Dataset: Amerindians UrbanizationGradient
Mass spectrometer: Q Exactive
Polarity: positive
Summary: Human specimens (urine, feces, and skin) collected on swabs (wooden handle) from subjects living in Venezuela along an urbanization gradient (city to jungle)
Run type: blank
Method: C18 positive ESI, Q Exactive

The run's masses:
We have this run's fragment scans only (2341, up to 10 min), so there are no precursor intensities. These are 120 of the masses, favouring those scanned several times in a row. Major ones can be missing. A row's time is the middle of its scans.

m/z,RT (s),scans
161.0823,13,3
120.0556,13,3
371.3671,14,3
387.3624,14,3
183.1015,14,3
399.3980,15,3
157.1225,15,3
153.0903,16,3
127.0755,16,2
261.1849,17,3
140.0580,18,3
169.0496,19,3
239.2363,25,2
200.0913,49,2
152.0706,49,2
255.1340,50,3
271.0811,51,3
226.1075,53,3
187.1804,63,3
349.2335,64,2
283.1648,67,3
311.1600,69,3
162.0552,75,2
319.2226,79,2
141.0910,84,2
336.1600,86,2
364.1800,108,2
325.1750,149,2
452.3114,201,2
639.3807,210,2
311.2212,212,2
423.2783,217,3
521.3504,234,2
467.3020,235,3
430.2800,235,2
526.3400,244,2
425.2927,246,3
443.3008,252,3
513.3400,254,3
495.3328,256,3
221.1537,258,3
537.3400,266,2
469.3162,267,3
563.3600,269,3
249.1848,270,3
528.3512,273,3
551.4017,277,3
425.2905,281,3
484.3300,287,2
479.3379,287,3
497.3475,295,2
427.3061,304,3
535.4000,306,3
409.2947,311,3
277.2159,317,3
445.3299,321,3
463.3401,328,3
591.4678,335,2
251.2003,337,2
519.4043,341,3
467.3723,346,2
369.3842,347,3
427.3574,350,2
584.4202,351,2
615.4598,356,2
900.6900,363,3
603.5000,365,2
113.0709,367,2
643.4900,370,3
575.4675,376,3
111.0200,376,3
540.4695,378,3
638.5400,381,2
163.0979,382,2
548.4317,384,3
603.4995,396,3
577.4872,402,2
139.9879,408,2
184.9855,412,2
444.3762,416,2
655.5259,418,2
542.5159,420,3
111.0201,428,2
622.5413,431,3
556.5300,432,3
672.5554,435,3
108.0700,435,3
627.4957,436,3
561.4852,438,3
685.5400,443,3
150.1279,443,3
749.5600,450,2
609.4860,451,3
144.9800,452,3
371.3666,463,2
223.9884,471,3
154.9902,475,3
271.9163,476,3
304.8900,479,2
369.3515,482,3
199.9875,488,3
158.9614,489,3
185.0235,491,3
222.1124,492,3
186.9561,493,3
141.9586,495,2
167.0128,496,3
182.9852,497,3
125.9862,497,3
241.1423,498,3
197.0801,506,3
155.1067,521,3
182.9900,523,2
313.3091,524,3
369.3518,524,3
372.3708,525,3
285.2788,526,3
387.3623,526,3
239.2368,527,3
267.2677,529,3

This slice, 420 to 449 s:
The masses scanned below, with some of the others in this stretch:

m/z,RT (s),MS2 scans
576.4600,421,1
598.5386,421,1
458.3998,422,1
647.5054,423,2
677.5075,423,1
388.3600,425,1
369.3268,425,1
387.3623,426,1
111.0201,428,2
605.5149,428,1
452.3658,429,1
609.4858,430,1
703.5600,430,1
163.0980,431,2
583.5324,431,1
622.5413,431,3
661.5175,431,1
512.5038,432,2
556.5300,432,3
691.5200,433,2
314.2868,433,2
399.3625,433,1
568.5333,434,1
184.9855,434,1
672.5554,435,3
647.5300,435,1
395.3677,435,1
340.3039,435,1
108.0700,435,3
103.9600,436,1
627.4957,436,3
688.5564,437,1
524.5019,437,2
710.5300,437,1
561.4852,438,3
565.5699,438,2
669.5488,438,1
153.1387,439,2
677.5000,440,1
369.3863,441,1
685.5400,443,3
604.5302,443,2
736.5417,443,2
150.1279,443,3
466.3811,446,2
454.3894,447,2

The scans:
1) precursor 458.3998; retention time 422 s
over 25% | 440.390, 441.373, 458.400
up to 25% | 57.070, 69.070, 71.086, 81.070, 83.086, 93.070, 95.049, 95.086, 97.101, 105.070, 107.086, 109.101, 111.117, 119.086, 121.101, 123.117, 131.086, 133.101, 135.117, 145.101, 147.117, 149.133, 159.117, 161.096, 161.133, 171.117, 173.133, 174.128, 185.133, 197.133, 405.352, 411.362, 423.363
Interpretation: Composition C30H52NO2+; not identified further.
Assigned peaks: 458.400 precursor; 441.373 C30H49O2+ (loss of NH3); 440.390 C30H50NO+ (loss of H2O); 423.363 C30H47O+ (loss of H2O + NH3); 411.362 C29H47O+ (loss of CH5NO); 405.352 C30H45+ (loss of 2 H2O + NH3); 197.133 C15H17+; 185.133 C14H17+; 174.128 C12H16N+; 173.133 C13H17+; 171.117 C13H15+; 161.133 C12H17+; 161.096 C11H13O+; 159.117 C12H15+; 149.133 C11H17+; 145.101 C11H13+; 131.086 C10H11+; 123.117 C9H15+; 119.086 C9H11+; 111.117 C8H15+; 109.101 C8H13+; 107.086 C8H11+; 105.070 C8H9+; 97.101 C7H13+; 95.086 C7H11+; 95.049 C6H7O+; 93.070 C7H9+; 83.086 C6H11+; 81.070 C6H9+; 71.086 C5H11+; 69.070 C5H9+; 57.070 C4H9+

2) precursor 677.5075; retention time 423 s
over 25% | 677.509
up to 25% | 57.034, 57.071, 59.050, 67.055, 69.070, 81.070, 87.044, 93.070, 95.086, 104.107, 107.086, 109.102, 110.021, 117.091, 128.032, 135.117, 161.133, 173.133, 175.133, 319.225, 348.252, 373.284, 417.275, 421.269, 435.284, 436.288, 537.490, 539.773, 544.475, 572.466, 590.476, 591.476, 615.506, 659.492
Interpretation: Likely formula C37H70N2O7 ([M+Na]+, ion C37H70N2NaO7+). Class: Carboxylic acids and derivatives.
Structure candidates for C37H70N2O7 [M+Na]+, most likely first: CC(C)CCCCCCCCCCCC(=O)OC(CCCCCCCCCCCC(C)C)CC(=O)NCC(=O)NC(CO)C(=O)O (44%); NAGlySer 15:0/17:0, CCCCCCCCCCCCCCC(=O)OC(CCCCCCCC)CCCCCCCC(=O)NCC(=O)NC(CO)C(=O)O (16%); CCCC(C)CCCCCCCCCC(CC(=O)NCC(=O)NC(CO)C(=O)O)OC(=O)CCCCCCCCCCCC(C)C (5%); something else (35%)
Assigned peaks: 677.509 precursor; 591.476 C35H63N2O5+; 544.475 C35H62NO3+; 537.490 C34H65O4+; 435.284 C22H40N2NaO5+; 421.269 C21H38N2NaO5+; 417.275 C22H38N2NaO4+; 373.284 C21H38N2NaO2+; 173.133 C13H17+; 128.032 C3H7NNaO3+; 117.091 C6H13O2+; 110.021 C3H5NNaO2+; 109.102 C8H13+; 107.086 C8H11+; 95.086 C7H11+; 81.070 C6H9+; 69.070 C5H9+; 67.055 C5H7+; 59.050 C3H7O+

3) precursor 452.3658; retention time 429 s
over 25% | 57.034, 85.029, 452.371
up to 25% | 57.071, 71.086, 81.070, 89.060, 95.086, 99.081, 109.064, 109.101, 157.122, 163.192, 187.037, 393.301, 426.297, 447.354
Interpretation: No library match. No confident formula. By mass alone: 109.101 C8H13+, 95.086 C7H11+, 89.060 C4H9O2+, 85.029 C4H5O2+, 71.086 C5H11+, 57.034 C3H5O+.

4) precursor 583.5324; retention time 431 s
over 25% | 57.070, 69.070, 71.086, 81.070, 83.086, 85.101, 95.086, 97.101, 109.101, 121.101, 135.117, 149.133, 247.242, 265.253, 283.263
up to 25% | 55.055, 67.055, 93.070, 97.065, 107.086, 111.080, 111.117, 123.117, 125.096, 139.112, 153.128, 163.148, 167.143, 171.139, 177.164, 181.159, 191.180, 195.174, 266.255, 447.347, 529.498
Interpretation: Likely formula C36H70O5 ([M+H]+, ion C36H71O5+). Class: Fatty Acyls.
Structure candidates for C36H70O5 [M+H]+, most likely first: 12-(12-hydroxyoctadecanoyloxy)octadecanoic acid, CCCCCCC(O)CCCCCCCCCCC(=O)OC(CCCCCC)CCCCCCCCCCC(=O)O (16%); 12-(7-hydroxyoctadecanoyloxy)octadecanoic acid, CCCCCCCCCCCC(O)CCCCCC(=O)OC(CCCCCC)CCCCCCCCCCC(=O)O (5%); 8-hydroxyoctadecanoyl 8-hydroxyoctadecanoate, CCCCCCCCCCC(O)CCCCCCC(=O)OC(=O)CCCCCCC(O)CCCCCCCCCC (3%); something else (76%)
Assigned peaks: 529.498 C36H65O2+ (loss of 3 H2O); 283.263 C18H35O2+; 265.253 C18H33O+; 247.242 C18H31+; 195.174 C13H23O+; 191.180 C14H23+; 181.159 C12H21O+; 177.164 C13H21+; 171.139 C10H19O2+; 167.143 C11H19O+; 163.148 C12H19+; 153.128 C10H17O+; 149.133 C11H17+; 139.112 C9H15O+; 125.096 C8H13O+; 123.117 C9H15+; 111.117 C8H15+; 111.080 C7H11O+; 109.101 C8H13+; 107.086 C8H11+; 97.101 C7H13+; 97.065 C6H9O+; 95.086 C7H11+; 93.070 C7H9+; 85.101 C6H13+; 83.086 C6H11+; 81.070 C6H9+; 71.086 C5H11+; 69.070 C5H9+; 67.055 C5H7+; 57.070 C4H9+; 55.055 C4H7+

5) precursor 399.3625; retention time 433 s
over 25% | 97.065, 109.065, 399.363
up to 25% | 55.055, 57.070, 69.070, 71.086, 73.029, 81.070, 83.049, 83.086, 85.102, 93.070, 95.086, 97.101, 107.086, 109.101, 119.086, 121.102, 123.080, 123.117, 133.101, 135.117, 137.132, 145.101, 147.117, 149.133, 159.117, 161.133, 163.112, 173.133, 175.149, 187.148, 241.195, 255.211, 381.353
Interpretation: [M+H]+ of C28H46O; best candidate, uncertain: campest-4-en-3-one, CC(C)C(C)CCC(C)C1CCC2C3CCC4=CC(=O)CCC4(C)C3CCC12C. Class: Steroids and steroid derivatives.
Structure candidates for C28H46O [M+H]+, most likely first: campest-4-en-3-one, CC(C)C(C)CCC(C)C1CCC2C3CCC4=CC(=O)CCC4(C)C3CCC12C (70%); CCC(C)CCCC(C)C1CCC2C3CCC4=CC(=O)CCC4(C)C3CCC12C (3%); something else (27%)
Assigned peaks: 399.363 precursor; 381.353 C28H45+ (loss of H2O); 149.133 C11H17+; 123.117 C9H15+; 123.080 C8H11O+; 109.101 C8H13+; 109.065 C7H9O+; 97.101 C7H13+; 97.065 C6H9O+; 95.086 C7H11+; 83.049 C5H7O+; 81.070 C6H9+; 71.086 C5H11+; 69.070 C5H9+; 57.070 C4H9+

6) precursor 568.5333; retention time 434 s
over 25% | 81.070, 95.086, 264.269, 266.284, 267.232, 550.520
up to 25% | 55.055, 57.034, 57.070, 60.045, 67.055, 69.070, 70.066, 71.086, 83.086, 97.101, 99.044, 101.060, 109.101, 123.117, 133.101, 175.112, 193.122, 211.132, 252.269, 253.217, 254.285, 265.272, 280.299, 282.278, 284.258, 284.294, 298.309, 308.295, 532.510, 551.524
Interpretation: A weak lead: Cer 35:1;O3, C35H69NO4, [M+H]+.
Assigned peaks: 550.520 C35H68NO3+ (loss of H2O); 532.510 C35H66NO2+ (loss of 2 H2O); 308.295 C20H38NO+; 298.309 C19H40NO+; 284.294 C18H38NO+; 284.258 C17H34NO2+; 282.278 C18H36NO+; 280.299 C19H38N+; 267.232 C17H31O2+; 266.284 C18H36N+; 264.269 C18H34N+; 254.285 C17H36N+; 253.217 C16H29O2+; 252.269 C17H34N+; 211.132 C12H19O3+; 193.122 C12H17O2+; 175.112 C12H15O+; 123.117 C9H15+; 109.101 C8H13+; 101.060 C5H9O2+; 99.044 C5H7O2+; 97.101 C7H13+; 95.086 C7H11+; 83.086 C6H11+; 81.070 C6H9+; 71.086 C5H11+; 70.066 C4H8N+; 69.070 C5H9+; 67.055 C5H7+; 60.045 C2H6NO+; 57.070 C4H9+; 57.034 C3H5O+; 55.055 C4H7+

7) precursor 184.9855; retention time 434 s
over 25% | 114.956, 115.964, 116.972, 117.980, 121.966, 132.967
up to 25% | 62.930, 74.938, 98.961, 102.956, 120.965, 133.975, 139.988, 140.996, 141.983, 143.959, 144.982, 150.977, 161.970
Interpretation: Likely inorganic or metal-containing ion.

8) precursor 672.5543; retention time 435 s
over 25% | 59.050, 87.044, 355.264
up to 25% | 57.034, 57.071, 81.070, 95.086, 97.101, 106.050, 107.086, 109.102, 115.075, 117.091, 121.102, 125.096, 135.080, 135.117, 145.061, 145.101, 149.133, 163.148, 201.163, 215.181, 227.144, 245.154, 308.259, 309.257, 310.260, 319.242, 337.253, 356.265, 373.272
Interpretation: Ion formula probably C37H74N3O7+. A better scan would help confirm this.
Structure candidates for C37H70N2O7 [M+NH4]+, most likely first: CC(C)CCCCCCCCCCCC(=O)OC(CCCCCCCCCCCC(C)C)CC(=O)NCC(=O)NC(CO)C(=O)O (13%); something else (87%)
Assigned peaks: 373.272 C19H37N2O5+; 355.264 C24H35O2+; 337.253 C24H33O+; 319.242 C24H31+; 309.257 C23H33+; 245.154 C16H21O2+; 227.144 C16H19O+; 215.181 C16H23+; 149.133 C11H17+; 145.101 C11H13+; 145.061 C5H9N2O3+; 125.096 C8H13O+; 107.086 C8H11+; 95.086 C7H11+; 87.044 C4H7O2+; 81.070 C6H9+; 59.050 C3H7O+; 57.034 C3H5O+

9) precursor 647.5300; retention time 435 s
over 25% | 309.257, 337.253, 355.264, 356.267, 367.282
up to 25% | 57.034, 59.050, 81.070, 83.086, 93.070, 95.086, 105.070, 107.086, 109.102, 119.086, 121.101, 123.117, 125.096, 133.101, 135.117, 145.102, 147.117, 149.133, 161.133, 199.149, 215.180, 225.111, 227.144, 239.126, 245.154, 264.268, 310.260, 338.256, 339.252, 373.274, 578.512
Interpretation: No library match. No confident formula. By mass alone: 161.133 C12H17+, 149.133 C11H17+, 145.102 C11H13+, 123.117 C9H15+, 119.086 C9H11+, 109.102 C8H13+, 107.086 C8H11+, 105.070 C8H9+, 95.086 C7H11+, 93.070 C7H9+, 83.086 C6H11+, 81.070 C6H9+, 59.050 C3H7O+, 57.034 C3H5O+.

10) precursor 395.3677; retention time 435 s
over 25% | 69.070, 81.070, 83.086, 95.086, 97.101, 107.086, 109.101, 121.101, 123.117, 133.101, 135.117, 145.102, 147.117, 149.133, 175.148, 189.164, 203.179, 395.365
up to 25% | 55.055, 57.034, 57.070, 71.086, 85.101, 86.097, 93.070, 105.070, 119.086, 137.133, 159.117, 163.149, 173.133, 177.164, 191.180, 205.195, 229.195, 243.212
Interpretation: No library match. No confident formula. By mass alone: 173.133 C13H17+, 163.149 C12H19+, 159.117 C12H15+, 149.133 C11H17+, 145.102 C11H13+, 137.133 C10H17+, 123.117 C9H15+, 119.086 C9H11+, 109.101 C8H13+, 107.086 C8H11+, 105.070 C8H9+, 97.101 C7H13+, 95.086 C7H11+, 93.070 C7H9+, 86.097 C5H12N+, 85.101 C6H13+, 83.086 C6H11+, 81.070 C6H9+, 71.086 C5H11+, 69.070 C5H9+, 57.070 C4H9+, 57.034 C3H5O+, 55.055 C4H7+. Often a marker: 86.097 (leucine or isoleucine immonium); isomers are possible.

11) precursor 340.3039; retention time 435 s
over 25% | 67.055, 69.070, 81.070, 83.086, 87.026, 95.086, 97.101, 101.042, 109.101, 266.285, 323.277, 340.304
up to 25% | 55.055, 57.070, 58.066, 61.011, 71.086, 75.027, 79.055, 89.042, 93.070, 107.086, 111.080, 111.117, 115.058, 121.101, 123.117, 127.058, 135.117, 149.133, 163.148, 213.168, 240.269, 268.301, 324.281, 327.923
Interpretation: Ion formula probably C21H42NS+.
Assigned peaks: 340.304 precursor; 323.277 C21H39S+ (loss of NH3); 268.301 C18H38N+ (loss of C3H4S); 266.285 C18H36N+ (loss of C3H6S); 240.269 C16H34N+; 213.168 C13H25S+; 163.148 C12H19+; 149.133 C11H17+; 127.058 C7H11S+; 123.117 C9H15+; 115.058 C6H11S+; 111.117 C8H15+; 109.101 C8H13+; 107.086 C8H11+; 101.042 C5H9S+; 97.101 C7H13+; 95.086 C7H11+; 93.070 C7H9+; 89.042 C4H9S+; 87.026 C4H7S+; 83.086 C6H11+; 81.070 C6H9+; 79.055 C6H7+; 75.027 C3H7S+; 71.086 C5H11+; 69.070 C5H9+; 67.055 C5H7+; 61.011 C2H5S+; 58.066 C3H8N+; 57.070 C4H9+; 55.055 C4H7+

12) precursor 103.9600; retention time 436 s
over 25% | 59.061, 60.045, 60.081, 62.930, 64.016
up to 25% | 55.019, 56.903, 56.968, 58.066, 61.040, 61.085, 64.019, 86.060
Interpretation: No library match. No confident formula.

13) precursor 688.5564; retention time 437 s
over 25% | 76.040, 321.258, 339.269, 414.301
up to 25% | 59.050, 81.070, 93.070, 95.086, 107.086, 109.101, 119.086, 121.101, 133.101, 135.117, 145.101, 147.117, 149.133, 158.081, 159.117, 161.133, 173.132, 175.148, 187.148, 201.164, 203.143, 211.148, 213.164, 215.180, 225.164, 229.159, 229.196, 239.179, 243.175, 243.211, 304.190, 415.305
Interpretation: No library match. No confident formula. By mass alone: 173.132 C13H17+, 161.133 C12H17+, 159.117 C12H15+, 149.133 C11H17+, 145.101 C11H13+, 119.086 C9H11+, 109.101 C8H13+, 107.086 C8H11+, 95.086 C7H11+, 93.070 C7H9+, 81.070 C6H9+, 76.040 C2H6NO2+, 59.050 C3H7O+.

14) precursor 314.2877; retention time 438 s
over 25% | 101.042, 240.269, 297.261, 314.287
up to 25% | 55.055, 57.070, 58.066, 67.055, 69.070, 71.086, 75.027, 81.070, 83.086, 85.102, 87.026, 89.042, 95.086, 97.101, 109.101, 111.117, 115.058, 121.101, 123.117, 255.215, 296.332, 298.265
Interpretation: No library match. Tentative formulas, best first: C19H40NS+ 0.58. If right, neutral C19H39NS, [M+H]+. If C19H40NS+: fragments: 297.261 C19H37S+, 255.215 C16H31S+, 240.269 C16H34N+, 123.117 C9H15+, 115.058 C6H11S+, 109.101 C8H13+, 101.042 C5H9S+, 97.101 C7H13+, 95.086 C7H11+, 89.042 C4H9S+, 87.026 C4H7S+, 85.102 C6H13+, 83.086 C6H11+, 81.070 C6H9+, 75.027 C3H7S+, 71.086 C5H11+, 69.070 C5H9+, 67.055 C5H7+, 58.066 C3H8N+, 57.070 C4H9+. Neutral losses: NH3 to 297.261, C3H9N to 255.215.

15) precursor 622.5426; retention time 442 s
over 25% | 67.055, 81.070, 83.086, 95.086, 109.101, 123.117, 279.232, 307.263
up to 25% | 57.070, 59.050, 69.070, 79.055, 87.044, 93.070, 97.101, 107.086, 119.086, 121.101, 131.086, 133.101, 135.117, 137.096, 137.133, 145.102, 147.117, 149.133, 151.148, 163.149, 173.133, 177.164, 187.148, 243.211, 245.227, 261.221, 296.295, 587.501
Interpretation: Ion formula probably C38H72NO5+.
Assigned peaks: 587.501 C38H67O4+ (loss of H2O + NH3); 307.263 C20H35O2+; 296.295 C19H38NO+; 279.232 C18H31O2+; 261.221 C18H29O+; 245.227 C18H29+; 243.211 C18H27+; 187.148 C14H19+; 177.164 C13H21+; 173.133 C13H17+; 163.149 C12H19+; 151.148 C11H19+; 149.133 C11H17+; 145.102 C11H13+; 137.133 C10H17+; 137.096 C9H13O+; 131.086 C10H11+; 123.117 C9H15+; 119.086 C9H11+; 109.101 C8H13+; 107.086 C8H11+; 97.101 C7H13+; 95.086 C7H11+; 93.070 C7H9+; 87.044 C4H7O2+; 83.086 C6H11+; 81.070 C6H9+; 79.055 C6H7+; 69.070 C5H9+; 67.055 C5H7+; 59.050 C3H7O+; 57.070 C4H9+

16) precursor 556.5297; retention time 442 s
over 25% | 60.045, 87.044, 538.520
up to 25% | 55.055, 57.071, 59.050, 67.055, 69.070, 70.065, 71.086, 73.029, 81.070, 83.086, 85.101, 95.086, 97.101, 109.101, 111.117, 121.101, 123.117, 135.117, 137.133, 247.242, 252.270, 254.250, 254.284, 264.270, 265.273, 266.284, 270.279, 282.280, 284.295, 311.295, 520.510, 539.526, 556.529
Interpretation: Likely formula C34H69NO4 ([M+H]+, ion C34H70NO4+).
Assigned peaks: 556.529 precursor; 538.520 C34H68NO3+ (loss of H2O); 520.510 C34H66NO2+ (loss of 2 H2O); 311.295 C20H39O2+; 284.295 C18H38NO+; 282.280 C18H36NO+; 270.279 C17H36NO+; 266.284 C18H36N+; 264.270 C18H34N+; 254.284 C17H36N+; 254.250 C16H32NO+; 252.270 C17H34N+; 247.242 C18H31+; 137.133 C10H17+; 123.117 C9H15+; 111.117 C8H15+; 109.101 C8H13+; 97.101 C7H13+; 95.086 C7H11+; 87.044 C4H7O2+; 85.101 C6H13+; 83.086 C6H11+; 81.070 C6H9+; 73.029 C3H5O2+; 71.086 C5H11+; 70.065 C4H8N+; 69.070 C5H9+; 67.055 C5H7+; 60.045 C2H6NO+; 59.050 C3H7O+; 57.071 C4H9+; 55.055 C4H7+

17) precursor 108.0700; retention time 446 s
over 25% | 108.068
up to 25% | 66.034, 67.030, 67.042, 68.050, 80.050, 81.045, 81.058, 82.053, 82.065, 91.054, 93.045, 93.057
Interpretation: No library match. No confident formula. By mass alone: 93.045 C5H5N2+, 81.045 C4H5N2+, 80.050 C5H6N+, 68.050 C4H6N+, 67.030 C3H3N2+, 66.034 C4H4N+.

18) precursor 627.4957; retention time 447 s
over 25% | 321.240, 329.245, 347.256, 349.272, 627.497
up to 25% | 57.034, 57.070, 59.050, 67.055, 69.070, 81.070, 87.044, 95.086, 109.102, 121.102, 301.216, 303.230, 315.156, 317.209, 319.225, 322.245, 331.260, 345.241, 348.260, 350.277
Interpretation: Likely formula C38H68O5 ([M+Na]+, ion C38H68NaO5+).
Assigned peaks: 627.497 precursor; 349.272 C20H38NaO3+; 331.260 C20H36NaO2+; 329.245 C20H34NaO2+; 321.240 C18H34NaO3+; 319.225 C18H32NaO3+; 317.209 C18H30NaO3+; 315.156 C17H24NaO4+; 303.230 C18H32NaO2+; 109.102 C8H13+; 95.086 C7H11+; 87.044 C4H7O2+; 81.070 C6H9+

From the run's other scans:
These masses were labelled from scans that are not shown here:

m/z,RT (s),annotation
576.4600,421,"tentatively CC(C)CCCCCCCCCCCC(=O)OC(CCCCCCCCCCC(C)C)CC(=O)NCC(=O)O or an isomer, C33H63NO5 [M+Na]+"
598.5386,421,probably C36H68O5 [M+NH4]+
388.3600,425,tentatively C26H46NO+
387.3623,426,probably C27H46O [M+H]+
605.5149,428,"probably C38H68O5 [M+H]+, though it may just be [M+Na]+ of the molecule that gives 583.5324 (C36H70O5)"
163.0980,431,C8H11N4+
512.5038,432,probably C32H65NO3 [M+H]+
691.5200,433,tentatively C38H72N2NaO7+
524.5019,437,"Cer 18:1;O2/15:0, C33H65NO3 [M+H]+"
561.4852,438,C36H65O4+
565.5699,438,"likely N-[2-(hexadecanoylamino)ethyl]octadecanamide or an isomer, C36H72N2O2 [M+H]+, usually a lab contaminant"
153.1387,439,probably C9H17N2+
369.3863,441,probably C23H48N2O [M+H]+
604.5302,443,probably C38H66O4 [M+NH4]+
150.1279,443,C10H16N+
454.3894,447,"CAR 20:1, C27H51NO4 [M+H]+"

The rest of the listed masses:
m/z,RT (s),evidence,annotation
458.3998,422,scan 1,C30H52NO2+
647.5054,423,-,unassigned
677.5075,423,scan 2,probably C37H70N2O7 [M+Na]+
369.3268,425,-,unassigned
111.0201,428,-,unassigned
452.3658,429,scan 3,unassigned
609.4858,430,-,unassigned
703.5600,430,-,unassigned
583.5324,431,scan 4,probably C36H70O5 [M+H]+
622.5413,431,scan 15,tentatively C38H72NO5+
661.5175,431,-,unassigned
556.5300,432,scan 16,probably C34H69NO4 [M+H]+
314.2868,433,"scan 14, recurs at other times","unassigned (perhaps background, or a peak's tail)"
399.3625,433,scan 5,"tentatively campest-4-en-3-one, C28H46O [M+H]+"
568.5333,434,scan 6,"tentatively Cer 35:1;O3, C35H69NO4 [M+H]+"
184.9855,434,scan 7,probably an inorganic or metal-containing ion
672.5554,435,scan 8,tentatively C37H74N3O7+
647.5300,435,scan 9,unassigned
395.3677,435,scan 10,unassigned
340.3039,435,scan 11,tentatively C21H42NS+
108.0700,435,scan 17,unassigned
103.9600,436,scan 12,unassigned
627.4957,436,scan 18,probably C38H68O5 [M+Na]+
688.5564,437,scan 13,unassigned
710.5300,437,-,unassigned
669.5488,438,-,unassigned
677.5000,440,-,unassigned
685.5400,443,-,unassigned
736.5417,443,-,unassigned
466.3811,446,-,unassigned